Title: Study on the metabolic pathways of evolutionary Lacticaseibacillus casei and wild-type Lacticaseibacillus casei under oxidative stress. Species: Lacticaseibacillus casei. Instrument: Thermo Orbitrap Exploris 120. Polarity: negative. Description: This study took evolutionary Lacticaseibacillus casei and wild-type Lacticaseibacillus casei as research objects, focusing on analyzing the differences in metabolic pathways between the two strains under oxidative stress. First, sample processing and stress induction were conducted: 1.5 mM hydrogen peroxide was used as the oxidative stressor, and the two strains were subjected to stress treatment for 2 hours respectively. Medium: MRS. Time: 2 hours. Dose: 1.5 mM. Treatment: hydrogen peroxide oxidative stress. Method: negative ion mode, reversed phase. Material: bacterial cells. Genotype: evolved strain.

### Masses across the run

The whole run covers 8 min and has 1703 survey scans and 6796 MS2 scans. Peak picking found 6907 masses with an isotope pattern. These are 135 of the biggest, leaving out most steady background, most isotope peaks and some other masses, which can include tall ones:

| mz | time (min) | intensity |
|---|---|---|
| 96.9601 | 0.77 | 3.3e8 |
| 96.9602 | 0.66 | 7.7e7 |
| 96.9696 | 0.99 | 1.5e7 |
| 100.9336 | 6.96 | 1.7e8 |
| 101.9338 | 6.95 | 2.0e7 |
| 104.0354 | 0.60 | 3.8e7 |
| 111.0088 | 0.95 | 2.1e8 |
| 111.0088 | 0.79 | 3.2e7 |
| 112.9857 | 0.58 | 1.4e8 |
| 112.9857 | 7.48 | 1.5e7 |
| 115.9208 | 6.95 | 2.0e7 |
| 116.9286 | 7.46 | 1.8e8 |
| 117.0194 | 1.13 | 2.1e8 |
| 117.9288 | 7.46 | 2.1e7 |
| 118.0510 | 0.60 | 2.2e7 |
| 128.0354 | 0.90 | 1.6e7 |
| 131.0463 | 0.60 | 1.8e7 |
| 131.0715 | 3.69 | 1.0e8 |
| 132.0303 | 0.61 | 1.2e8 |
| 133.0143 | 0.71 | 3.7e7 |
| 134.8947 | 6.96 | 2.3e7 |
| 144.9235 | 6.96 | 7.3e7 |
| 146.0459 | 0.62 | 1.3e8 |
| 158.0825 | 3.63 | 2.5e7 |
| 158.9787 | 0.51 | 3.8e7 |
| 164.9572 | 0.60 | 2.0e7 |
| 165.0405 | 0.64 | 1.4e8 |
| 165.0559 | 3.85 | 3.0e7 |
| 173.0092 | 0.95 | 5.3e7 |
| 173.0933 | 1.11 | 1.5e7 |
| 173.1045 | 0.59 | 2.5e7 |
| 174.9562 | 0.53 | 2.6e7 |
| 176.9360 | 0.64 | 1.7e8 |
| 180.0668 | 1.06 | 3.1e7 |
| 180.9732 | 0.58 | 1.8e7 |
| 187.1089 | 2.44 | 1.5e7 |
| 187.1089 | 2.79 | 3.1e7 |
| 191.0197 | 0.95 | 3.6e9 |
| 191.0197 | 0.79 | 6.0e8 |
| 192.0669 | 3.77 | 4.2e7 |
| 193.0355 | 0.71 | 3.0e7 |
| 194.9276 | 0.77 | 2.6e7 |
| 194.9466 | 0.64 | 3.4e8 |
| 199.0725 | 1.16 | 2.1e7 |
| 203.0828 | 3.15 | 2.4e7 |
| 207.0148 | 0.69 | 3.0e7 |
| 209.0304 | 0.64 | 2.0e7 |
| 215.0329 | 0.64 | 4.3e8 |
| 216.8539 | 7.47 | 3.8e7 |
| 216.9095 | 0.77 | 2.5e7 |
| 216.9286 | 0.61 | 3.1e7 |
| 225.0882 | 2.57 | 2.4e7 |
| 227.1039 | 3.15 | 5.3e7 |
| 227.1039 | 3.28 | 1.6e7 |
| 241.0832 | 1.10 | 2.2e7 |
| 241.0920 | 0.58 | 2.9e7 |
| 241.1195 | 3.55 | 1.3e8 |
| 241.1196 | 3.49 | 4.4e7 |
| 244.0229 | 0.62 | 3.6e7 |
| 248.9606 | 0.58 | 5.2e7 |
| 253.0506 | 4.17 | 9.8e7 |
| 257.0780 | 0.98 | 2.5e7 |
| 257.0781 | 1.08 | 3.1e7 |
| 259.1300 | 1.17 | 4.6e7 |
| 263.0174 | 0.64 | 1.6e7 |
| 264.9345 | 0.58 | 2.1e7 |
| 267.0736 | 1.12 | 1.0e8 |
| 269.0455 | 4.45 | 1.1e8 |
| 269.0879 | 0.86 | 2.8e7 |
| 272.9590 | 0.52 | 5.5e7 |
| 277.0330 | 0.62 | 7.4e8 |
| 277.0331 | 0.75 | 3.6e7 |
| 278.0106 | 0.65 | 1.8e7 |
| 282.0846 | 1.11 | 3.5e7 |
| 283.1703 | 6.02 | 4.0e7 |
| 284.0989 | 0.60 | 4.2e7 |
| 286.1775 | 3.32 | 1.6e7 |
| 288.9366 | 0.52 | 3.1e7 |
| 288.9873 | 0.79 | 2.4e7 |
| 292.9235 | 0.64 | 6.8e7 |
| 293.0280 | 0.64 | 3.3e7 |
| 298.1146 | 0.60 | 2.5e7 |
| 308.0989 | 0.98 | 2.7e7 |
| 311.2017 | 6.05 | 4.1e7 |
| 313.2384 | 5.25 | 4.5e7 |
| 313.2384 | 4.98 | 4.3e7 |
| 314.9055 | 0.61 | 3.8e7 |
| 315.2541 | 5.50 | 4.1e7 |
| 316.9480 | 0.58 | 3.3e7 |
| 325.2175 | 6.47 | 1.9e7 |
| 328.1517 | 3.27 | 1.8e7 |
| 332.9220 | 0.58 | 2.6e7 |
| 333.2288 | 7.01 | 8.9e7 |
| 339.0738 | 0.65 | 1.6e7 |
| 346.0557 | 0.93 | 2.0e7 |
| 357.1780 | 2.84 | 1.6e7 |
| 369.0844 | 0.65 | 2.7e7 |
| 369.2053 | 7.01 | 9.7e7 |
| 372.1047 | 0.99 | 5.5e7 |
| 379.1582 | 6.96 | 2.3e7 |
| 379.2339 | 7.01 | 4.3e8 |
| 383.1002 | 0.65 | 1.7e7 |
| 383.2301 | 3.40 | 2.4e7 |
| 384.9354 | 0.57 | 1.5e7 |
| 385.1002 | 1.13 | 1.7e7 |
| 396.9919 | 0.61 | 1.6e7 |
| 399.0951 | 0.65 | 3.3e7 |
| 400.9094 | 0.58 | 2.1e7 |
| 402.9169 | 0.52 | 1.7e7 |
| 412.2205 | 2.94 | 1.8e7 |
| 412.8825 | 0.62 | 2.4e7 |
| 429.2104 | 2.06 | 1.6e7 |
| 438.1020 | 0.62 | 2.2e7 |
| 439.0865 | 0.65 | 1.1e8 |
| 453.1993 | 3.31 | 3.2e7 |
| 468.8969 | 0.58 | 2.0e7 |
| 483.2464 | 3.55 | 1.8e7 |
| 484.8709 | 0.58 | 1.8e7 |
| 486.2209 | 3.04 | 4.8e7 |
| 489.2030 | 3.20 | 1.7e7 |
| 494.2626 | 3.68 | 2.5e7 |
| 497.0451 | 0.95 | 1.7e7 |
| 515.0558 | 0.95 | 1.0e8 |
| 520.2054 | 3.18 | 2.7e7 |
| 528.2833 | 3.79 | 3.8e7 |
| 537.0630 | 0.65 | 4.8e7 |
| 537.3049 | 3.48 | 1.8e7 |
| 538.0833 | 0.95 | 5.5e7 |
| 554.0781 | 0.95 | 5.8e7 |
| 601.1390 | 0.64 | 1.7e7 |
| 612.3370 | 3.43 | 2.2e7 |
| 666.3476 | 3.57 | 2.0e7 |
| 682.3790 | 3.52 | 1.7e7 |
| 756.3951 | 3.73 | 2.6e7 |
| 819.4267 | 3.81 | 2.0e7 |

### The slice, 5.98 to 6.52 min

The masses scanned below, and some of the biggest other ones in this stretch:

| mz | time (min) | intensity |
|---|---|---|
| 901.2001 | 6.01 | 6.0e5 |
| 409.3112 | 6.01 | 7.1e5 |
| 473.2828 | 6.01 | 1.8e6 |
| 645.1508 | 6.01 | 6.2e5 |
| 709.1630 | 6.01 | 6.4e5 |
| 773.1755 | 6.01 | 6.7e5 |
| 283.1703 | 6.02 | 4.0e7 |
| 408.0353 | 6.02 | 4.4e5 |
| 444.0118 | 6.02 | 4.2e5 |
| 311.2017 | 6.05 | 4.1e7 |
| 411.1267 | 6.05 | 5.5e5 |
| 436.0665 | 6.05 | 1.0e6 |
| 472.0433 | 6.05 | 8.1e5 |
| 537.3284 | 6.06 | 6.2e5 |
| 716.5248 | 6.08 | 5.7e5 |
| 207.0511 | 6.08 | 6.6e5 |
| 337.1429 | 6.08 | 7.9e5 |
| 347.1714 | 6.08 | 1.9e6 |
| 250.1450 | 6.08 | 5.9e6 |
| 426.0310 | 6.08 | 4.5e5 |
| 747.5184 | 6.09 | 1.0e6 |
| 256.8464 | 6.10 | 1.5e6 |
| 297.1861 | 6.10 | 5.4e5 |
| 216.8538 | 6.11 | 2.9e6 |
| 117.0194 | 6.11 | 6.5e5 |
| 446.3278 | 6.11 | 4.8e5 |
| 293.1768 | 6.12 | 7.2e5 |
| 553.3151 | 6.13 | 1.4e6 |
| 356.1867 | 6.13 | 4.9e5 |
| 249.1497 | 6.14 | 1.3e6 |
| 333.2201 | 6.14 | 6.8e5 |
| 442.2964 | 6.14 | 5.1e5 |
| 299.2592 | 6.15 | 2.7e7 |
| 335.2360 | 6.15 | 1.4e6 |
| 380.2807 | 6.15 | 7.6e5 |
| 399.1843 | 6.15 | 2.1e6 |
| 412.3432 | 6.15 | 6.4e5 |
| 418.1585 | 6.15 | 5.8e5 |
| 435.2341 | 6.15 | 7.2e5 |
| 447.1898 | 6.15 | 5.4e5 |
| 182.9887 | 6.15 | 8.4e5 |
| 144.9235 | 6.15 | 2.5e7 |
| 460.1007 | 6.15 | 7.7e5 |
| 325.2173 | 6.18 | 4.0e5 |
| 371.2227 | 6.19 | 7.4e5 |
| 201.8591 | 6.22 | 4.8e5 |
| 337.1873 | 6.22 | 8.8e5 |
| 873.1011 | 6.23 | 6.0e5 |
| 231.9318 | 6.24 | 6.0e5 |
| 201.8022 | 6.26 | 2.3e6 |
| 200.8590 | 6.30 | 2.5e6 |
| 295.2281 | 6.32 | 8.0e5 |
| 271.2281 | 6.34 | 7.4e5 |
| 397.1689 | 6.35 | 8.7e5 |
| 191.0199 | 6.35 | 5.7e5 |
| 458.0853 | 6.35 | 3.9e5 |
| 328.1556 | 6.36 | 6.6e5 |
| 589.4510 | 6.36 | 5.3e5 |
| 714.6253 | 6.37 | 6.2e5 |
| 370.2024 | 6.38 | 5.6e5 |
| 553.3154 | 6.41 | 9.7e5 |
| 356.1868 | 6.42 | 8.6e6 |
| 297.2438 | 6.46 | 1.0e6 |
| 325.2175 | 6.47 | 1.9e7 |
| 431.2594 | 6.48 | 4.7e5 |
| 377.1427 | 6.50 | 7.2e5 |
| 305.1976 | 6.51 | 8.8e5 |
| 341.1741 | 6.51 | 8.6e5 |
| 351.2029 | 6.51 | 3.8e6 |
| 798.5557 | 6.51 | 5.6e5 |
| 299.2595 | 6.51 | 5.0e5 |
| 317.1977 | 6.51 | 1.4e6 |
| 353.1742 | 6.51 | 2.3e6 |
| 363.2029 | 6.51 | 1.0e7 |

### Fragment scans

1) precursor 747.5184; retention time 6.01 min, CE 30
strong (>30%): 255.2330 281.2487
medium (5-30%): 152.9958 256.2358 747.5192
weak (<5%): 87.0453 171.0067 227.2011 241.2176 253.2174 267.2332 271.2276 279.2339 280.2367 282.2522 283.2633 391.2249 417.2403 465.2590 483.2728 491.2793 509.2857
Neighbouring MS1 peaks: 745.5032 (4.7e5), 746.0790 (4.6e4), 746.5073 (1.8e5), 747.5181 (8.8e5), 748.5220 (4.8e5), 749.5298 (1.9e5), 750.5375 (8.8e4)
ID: PG 16:0_18:1, C40H77O10P, [M-H]-; phosphatidylglycerol (or its isomer BMP) by its class-specific fragments. Chain lengths come from the fragments; sn-positions and double-bond positions are open.
Peaks: 152.9958 C3H6O5P-; 255.2330 C16H31O2-; 271.2276 C16H31O3-; 281.2487 C18H33O2-; 747.5192 C40H76O10P- precursor

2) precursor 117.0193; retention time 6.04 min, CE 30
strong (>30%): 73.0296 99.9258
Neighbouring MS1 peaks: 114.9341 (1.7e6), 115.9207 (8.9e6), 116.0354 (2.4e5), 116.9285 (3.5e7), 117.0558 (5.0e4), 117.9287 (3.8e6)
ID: Composition C4H5O4-; not identified further. The spectrum may be mixed.

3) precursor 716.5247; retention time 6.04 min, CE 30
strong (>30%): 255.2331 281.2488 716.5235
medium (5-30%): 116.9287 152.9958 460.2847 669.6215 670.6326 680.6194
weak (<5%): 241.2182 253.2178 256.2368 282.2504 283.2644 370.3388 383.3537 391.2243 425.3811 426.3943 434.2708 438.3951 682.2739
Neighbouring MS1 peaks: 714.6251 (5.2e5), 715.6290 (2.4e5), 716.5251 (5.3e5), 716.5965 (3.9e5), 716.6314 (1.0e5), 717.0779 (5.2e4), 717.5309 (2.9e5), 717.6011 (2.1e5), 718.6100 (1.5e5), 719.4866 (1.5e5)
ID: Likely formula C39H76NO8P ([M-H]-, ion C39H75NO8P-). Confidence 0.99. The spectrum may be mixed.
Ranked candidates for C39H76NO8P [M-H]-: 24% LNAPE 16:0/N-18:1, CCCCCCCCC=CCCCCCCCC(=O)NCCOP(=O)(O)OCC(O)COC(=O)CCCCCCCCCCCCCCC; 3% CCCCCCC=CCCCCCCCCCC(=O)OCC(O)COP(=O)(O)OCCNC(=O)CCCCCCCCCCCCCCC; 73% other
Peaks: 152.9958 C3H6O5P-; 241.2182 C15H29O2-; 255.2331 C16H31O2-; 281.2488 C18H33O2-; 383.3537 C24H47O3-; 426.3943 C26H52NO3-; 460.2847 C23H43NO6P-; 716.5235 C39H75NO8P- precursor

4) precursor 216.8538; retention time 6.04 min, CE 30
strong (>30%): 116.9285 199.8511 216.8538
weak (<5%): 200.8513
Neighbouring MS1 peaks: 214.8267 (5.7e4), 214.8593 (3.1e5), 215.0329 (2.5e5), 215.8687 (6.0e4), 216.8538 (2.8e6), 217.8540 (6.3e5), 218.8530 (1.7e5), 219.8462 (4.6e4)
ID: Likely inorganic or metal-containing ion. Confidence 0.80.

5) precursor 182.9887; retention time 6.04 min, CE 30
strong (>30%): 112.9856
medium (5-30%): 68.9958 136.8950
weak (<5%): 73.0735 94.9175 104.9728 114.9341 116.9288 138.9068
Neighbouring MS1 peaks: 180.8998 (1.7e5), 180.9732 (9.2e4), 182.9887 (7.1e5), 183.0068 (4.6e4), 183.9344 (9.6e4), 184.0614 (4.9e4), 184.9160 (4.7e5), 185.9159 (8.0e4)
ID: Likely inorganic or metal-containing ion. Confidence 0.80.

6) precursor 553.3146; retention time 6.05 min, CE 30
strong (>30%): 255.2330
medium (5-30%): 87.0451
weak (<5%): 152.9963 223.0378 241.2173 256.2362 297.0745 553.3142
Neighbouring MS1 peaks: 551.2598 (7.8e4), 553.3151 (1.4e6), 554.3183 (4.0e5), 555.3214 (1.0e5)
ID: Ion formula probably C26H50O10P-.
Peaks: 87.0451 C4H7O2-; 255.2330 C16H31O2-; 553.3142 C26H50O10P- precursor

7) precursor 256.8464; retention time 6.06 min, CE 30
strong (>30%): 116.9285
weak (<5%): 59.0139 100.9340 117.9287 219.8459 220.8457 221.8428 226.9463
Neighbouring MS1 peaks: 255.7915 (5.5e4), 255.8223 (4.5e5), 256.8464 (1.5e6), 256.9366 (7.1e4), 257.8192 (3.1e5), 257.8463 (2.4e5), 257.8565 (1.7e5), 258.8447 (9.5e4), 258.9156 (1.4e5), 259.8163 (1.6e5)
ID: Likely inorganic or metal-containing ion. Confidence 0.80.

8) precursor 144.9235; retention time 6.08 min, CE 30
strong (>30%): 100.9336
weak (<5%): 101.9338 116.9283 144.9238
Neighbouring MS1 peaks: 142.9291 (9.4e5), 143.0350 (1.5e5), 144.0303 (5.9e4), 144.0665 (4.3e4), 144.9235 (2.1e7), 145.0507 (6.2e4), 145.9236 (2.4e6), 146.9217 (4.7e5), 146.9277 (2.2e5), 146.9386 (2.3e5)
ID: Likely inorganic or metal-containing ion. This scan alone may not settle the call. Confidence 0.78.

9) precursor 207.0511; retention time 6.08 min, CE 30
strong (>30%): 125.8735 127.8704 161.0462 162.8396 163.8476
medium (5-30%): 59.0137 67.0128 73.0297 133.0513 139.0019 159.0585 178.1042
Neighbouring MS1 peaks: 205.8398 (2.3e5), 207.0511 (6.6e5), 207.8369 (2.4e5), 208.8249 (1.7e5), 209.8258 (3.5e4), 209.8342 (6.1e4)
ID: Composition C7H11O7-; not identified further. Much of the strong signal is not assigned to this ion.

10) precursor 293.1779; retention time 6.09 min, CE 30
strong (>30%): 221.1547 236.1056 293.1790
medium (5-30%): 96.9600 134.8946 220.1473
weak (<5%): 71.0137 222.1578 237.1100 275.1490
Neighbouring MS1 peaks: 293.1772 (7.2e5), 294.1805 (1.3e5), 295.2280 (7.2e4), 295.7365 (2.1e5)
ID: [M-H]- of C14H30O4S; probably Myristyl sulfate, CCCCCCCCCCCCCCOS(=O)(=O)O or a near isomer.

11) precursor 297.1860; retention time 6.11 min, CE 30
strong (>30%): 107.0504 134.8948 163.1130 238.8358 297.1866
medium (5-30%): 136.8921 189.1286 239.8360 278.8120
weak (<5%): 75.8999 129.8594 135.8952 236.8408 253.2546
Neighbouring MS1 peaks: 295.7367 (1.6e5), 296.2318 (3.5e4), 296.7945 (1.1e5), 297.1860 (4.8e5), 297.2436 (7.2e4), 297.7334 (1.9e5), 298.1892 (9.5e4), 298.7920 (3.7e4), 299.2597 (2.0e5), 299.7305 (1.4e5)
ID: Likely formula C20H26O2 ([M-H]-, ion C20H25O2-). Confidence 0.96.
Peaks: 107.0504 C7H7O-; 163.1130 C11H15O-; 189.1286 C13H17O-; 297.1866 C20H25O2- precursor

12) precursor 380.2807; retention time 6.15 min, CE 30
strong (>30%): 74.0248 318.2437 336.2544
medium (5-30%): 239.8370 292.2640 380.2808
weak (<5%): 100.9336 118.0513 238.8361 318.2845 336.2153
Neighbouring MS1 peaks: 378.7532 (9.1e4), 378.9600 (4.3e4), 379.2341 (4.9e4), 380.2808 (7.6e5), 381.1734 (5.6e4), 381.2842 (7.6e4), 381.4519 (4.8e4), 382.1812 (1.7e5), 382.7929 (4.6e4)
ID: Likely formula C22H39NO4 ([M-H]-, ion C22H38NO4-). Confidence 0.99. Likely class: Carboxylic acids and derivatives.
Peaks: 74.0248 C2H4NO2-; 292.2640 C19H34NO- (loss of C3H4O3); 318.2437 C20H32NO2- (loss of C2H6O2); 336.2544 C20H34NO3- (loss of C2H4O); 380.2808 C22H38NO4- precursor

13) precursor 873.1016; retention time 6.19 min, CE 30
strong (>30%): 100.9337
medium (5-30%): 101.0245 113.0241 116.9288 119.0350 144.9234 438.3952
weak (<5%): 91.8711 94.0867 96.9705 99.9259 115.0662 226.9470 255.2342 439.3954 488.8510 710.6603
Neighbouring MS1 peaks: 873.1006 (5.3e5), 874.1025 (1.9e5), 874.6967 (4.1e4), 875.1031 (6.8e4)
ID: By mass alone: 119.0350 C4H7O4-, 113.0241 C5H5O3-, 101.0245 C4H5O3-.

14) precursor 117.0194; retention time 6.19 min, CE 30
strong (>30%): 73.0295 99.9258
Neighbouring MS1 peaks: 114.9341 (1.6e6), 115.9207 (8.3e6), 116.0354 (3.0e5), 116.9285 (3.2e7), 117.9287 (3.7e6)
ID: Composition C4H5O4-; not identified further. The spectrum may be mixed.

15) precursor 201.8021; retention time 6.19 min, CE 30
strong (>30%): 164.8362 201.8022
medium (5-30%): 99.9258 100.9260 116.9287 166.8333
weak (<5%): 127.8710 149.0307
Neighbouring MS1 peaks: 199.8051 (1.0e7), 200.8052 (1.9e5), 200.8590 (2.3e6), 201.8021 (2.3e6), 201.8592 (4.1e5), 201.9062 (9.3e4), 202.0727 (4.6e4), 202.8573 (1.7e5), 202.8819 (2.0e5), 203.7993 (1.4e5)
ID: Likely inorganic or metal-containing ion. Confidence 0.80.

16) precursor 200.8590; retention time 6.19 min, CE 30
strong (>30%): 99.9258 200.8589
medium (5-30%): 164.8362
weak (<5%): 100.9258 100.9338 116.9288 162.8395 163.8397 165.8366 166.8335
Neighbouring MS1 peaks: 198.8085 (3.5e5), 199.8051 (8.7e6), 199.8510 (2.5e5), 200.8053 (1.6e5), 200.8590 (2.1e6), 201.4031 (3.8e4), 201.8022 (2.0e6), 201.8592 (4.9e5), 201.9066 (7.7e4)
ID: Likely inorganic or metal-containing ion. Confidence 0.80.

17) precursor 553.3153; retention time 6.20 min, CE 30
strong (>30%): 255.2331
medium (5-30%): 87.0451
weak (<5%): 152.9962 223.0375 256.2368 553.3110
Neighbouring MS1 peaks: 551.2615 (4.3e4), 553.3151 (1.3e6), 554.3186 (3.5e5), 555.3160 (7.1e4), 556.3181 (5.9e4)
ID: Ion formula probably C26H50O10P-.
Peaks: 87.0451 C4H7O2-; 255.2331 C16H31O2-; 553.3110 C26H50O10P- precursor

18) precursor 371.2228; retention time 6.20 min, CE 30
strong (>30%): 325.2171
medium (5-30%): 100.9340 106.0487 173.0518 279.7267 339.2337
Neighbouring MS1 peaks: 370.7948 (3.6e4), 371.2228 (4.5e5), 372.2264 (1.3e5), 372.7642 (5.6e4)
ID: Composition C23H31O4-; not identified further. Confidence 1.00.
Peaks: 325.2171 C22H29O2- (loss of CH2O2)

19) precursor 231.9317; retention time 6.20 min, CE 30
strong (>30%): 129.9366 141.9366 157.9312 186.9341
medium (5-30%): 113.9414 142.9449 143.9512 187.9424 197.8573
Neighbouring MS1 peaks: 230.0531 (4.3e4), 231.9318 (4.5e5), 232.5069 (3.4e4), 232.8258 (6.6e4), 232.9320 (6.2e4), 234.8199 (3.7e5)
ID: Likely inorganic or metal-containing ion. Confidence 0.80.

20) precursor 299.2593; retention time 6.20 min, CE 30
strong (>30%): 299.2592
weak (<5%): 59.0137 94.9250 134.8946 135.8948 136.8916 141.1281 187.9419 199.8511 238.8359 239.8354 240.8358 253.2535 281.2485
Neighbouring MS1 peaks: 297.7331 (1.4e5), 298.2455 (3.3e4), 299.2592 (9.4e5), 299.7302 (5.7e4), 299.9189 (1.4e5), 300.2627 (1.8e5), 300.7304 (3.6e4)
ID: Ion formula probably C18H35O3-.

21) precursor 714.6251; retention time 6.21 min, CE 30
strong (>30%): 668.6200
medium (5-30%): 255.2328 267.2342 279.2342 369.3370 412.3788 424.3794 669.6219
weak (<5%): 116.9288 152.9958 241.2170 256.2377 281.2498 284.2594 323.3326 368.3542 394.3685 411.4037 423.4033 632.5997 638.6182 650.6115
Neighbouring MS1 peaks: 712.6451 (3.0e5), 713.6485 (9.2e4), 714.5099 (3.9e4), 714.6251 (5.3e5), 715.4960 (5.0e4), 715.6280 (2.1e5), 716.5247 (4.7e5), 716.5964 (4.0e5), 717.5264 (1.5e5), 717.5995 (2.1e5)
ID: Composition C42H84NO7-; not identified further. Confidence 1.00.
Peaks: 255.2328 C16H31O2-; 368.3542 C23H46NO2-; 369.3370 C23H45O3-; 412.3788 C25H50NO3-; 424.3794 C26H50NO3-; 668.6200 C41H82NO5- (loss of CH2O2)

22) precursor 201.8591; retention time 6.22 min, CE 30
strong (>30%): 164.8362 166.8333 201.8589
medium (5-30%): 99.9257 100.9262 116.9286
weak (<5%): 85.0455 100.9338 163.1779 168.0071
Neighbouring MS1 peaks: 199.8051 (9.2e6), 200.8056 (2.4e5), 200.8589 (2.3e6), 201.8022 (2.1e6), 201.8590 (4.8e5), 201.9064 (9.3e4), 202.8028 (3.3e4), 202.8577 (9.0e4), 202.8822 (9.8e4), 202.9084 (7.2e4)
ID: Likely inorganic or metal-containing ion. Confidence 0.65. The spectrum may be mixed.

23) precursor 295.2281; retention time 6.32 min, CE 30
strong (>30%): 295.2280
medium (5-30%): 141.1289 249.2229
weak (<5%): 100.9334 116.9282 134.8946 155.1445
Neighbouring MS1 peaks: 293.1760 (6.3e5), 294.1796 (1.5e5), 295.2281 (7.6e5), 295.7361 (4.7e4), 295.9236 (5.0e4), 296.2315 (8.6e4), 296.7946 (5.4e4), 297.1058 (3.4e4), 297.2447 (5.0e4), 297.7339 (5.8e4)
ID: Composition C18H31O3-; not identified further. Confidence 1.00. Likely class: Fatty Acyls.
Peaks: 141.1289 C9H17O-; 155.1445 C10H19O-; 249.2229 C17H29O- (loss of CH2O2); 295.2280 C18H31O3- precursor

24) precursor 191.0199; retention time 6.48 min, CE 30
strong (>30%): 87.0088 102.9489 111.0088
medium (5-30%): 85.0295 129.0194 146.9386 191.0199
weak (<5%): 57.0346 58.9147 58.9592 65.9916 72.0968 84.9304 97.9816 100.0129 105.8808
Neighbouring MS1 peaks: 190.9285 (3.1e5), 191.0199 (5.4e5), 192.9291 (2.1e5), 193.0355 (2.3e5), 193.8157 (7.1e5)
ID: Composition C6H7O7-; not identified further. Confidence 1.00. Likely class: Carboxylic acids and derivatives.
Peaks: 57.0346 C3H5O-; 85.0295 C4H5O2-; 87.0088 C3H3O3-; 111.0088 C5H3O3- (loss of CH4O4); 129.0194 C5H5O4- (loss of CH2O3); 191.0199 C6H7O7- precursor

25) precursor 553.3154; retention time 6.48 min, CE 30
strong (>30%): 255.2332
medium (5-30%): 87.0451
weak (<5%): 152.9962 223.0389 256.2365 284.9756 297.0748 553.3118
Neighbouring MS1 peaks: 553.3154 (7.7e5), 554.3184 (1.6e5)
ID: Ion formula probably C26H50O10P-.
Peaks: 87.0451 C4H7O2-; 255.2332 C16H31O2-; 553.3118 C26H50O10P- precursor

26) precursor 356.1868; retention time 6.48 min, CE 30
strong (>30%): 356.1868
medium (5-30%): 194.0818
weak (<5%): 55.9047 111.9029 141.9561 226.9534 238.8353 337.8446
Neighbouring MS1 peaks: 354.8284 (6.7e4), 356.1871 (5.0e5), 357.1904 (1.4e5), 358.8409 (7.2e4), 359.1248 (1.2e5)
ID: Likely formula C21H27NO4 ([M-H]-, ion C21H26NO4-).

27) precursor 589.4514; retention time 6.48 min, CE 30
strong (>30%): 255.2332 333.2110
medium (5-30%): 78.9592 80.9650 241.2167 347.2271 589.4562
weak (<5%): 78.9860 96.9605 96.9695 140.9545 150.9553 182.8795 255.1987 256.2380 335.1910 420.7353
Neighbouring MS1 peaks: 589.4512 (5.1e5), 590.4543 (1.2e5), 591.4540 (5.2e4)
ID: Formula candidates: C33H65O6S-, score 0.28.

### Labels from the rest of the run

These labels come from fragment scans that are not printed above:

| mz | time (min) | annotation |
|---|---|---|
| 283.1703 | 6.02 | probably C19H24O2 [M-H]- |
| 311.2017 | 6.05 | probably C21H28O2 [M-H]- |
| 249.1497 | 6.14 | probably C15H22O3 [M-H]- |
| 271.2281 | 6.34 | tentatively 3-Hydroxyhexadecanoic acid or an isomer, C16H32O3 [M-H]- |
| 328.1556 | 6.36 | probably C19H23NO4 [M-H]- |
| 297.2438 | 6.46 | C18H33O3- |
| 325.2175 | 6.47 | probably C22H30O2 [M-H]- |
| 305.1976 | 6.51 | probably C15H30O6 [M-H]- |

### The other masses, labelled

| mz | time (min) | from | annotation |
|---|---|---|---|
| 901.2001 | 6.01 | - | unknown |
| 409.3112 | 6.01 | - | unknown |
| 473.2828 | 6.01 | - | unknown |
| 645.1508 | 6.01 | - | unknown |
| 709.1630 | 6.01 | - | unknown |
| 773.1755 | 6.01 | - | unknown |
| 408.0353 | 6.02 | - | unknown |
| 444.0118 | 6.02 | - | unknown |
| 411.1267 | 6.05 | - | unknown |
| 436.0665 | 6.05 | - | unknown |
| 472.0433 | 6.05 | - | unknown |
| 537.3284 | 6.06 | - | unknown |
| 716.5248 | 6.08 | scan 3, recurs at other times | probably C39H76NO8P [M-H]- (the spectrum may be mixed) (perhaps background, or a peak's tail) |
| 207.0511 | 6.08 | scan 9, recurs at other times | probably C7H11O7- (the spectrum may be mixed) (perhaps background, or a peak's tail) |
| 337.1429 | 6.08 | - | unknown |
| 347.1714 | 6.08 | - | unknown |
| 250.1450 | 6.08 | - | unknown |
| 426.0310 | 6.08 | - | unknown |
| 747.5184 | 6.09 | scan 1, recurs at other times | PG 16:0_18:1 or its isomer BMP, C40H77O10P [M-H]- (perhaps background, or a peak's tail) |
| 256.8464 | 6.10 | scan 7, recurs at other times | probably an inorganic or metal-containing ion (perhaps background, or a peak's tail) |
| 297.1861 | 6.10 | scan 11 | probably C20H26O2 [M-H]- |
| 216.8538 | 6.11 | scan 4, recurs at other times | probably an inorganic or metal-containing ion (perhaps background, or a peak's tail) |
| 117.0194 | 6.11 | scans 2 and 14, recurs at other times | probably C4H5O4- (the spectrum may be mixed) (perhaps background, or a peak's tail) |
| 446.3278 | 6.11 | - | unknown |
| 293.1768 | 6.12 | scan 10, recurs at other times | likely Myristyl sulfate or an isomer, C14H30O4S [M-H]-, usually a lab contaminant (perhaps background, or a peak's tail) |
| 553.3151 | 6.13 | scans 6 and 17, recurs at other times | tentatively C26H50O10P- (perhaps background, or a peak's tail) |
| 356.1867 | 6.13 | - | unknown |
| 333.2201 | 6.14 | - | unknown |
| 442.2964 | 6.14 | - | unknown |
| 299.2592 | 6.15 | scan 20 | tentatively C18H35O3- |
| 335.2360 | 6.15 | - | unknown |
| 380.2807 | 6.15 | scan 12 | probably C22H39NO4 [M-H]- |
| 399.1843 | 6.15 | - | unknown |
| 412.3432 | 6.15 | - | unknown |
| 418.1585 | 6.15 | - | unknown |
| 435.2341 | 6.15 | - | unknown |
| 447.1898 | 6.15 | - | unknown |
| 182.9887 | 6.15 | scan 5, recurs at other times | probably an inorganic or metal-containing ion (perhaps background, or a peak's tail) |
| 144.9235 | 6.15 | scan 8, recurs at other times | probably an inorganic or metal-containing ion (perhaps background, or a peak's tail) |
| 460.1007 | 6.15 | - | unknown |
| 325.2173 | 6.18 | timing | probably an in-source fragment of the molecule that gives 371.2227 (C23H31O4-) |
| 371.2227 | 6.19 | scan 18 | C23H31O4- |
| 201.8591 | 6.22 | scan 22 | probably an inorganic or metal-containing ion |
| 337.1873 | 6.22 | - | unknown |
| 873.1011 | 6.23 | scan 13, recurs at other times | unknown (perhaps background, or a peak's tail) |
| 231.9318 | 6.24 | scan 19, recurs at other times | probably an inorganic or metal-containing ion (perhaps background, or a peak's tail) |
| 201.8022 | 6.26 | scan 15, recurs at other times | probably an inorganic or metal-containing ion (perhaps background, or a peak's tail) |
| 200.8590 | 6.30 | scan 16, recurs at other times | probably an inorganic or metal-containing ion (perhaps background, or a peak's tail) |
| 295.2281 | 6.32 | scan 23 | C18H31O3- |
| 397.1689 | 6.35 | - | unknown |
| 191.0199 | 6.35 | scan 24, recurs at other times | C6H7O7- (perhaps background, or a peak's tail) |
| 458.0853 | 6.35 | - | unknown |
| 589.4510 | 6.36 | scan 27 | unknown |
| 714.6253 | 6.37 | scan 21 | C42H84NO7- |
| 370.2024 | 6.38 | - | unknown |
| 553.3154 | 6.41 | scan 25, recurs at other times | tentatively C26H50O10P- (perhaps background, or a peak's tail) |
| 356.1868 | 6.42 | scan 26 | probably C21H27NO4 [M-H]- |
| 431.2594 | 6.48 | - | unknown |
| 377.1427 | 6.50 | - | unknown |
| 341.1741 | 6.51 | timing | probably [M+Cl]- of the molecule that gives 305.1976 (C15H30O6) |
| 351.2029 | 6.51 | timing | probably [M+HCOO]- of the molecule that gives 305.1976 (C15H30O6) |
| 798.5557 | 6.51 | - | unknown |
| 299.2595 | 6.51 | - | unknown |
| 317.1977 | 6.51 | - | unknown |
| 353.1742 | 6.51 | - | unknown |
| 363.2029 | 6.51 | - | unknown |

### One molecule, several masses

- At 6.51 min, 3 masses probably come from one molecule, C15H30O6: 305.1976 [M-H]-, 351.2029 [M+HCOO]- and 341.1741 [M+Cl]-.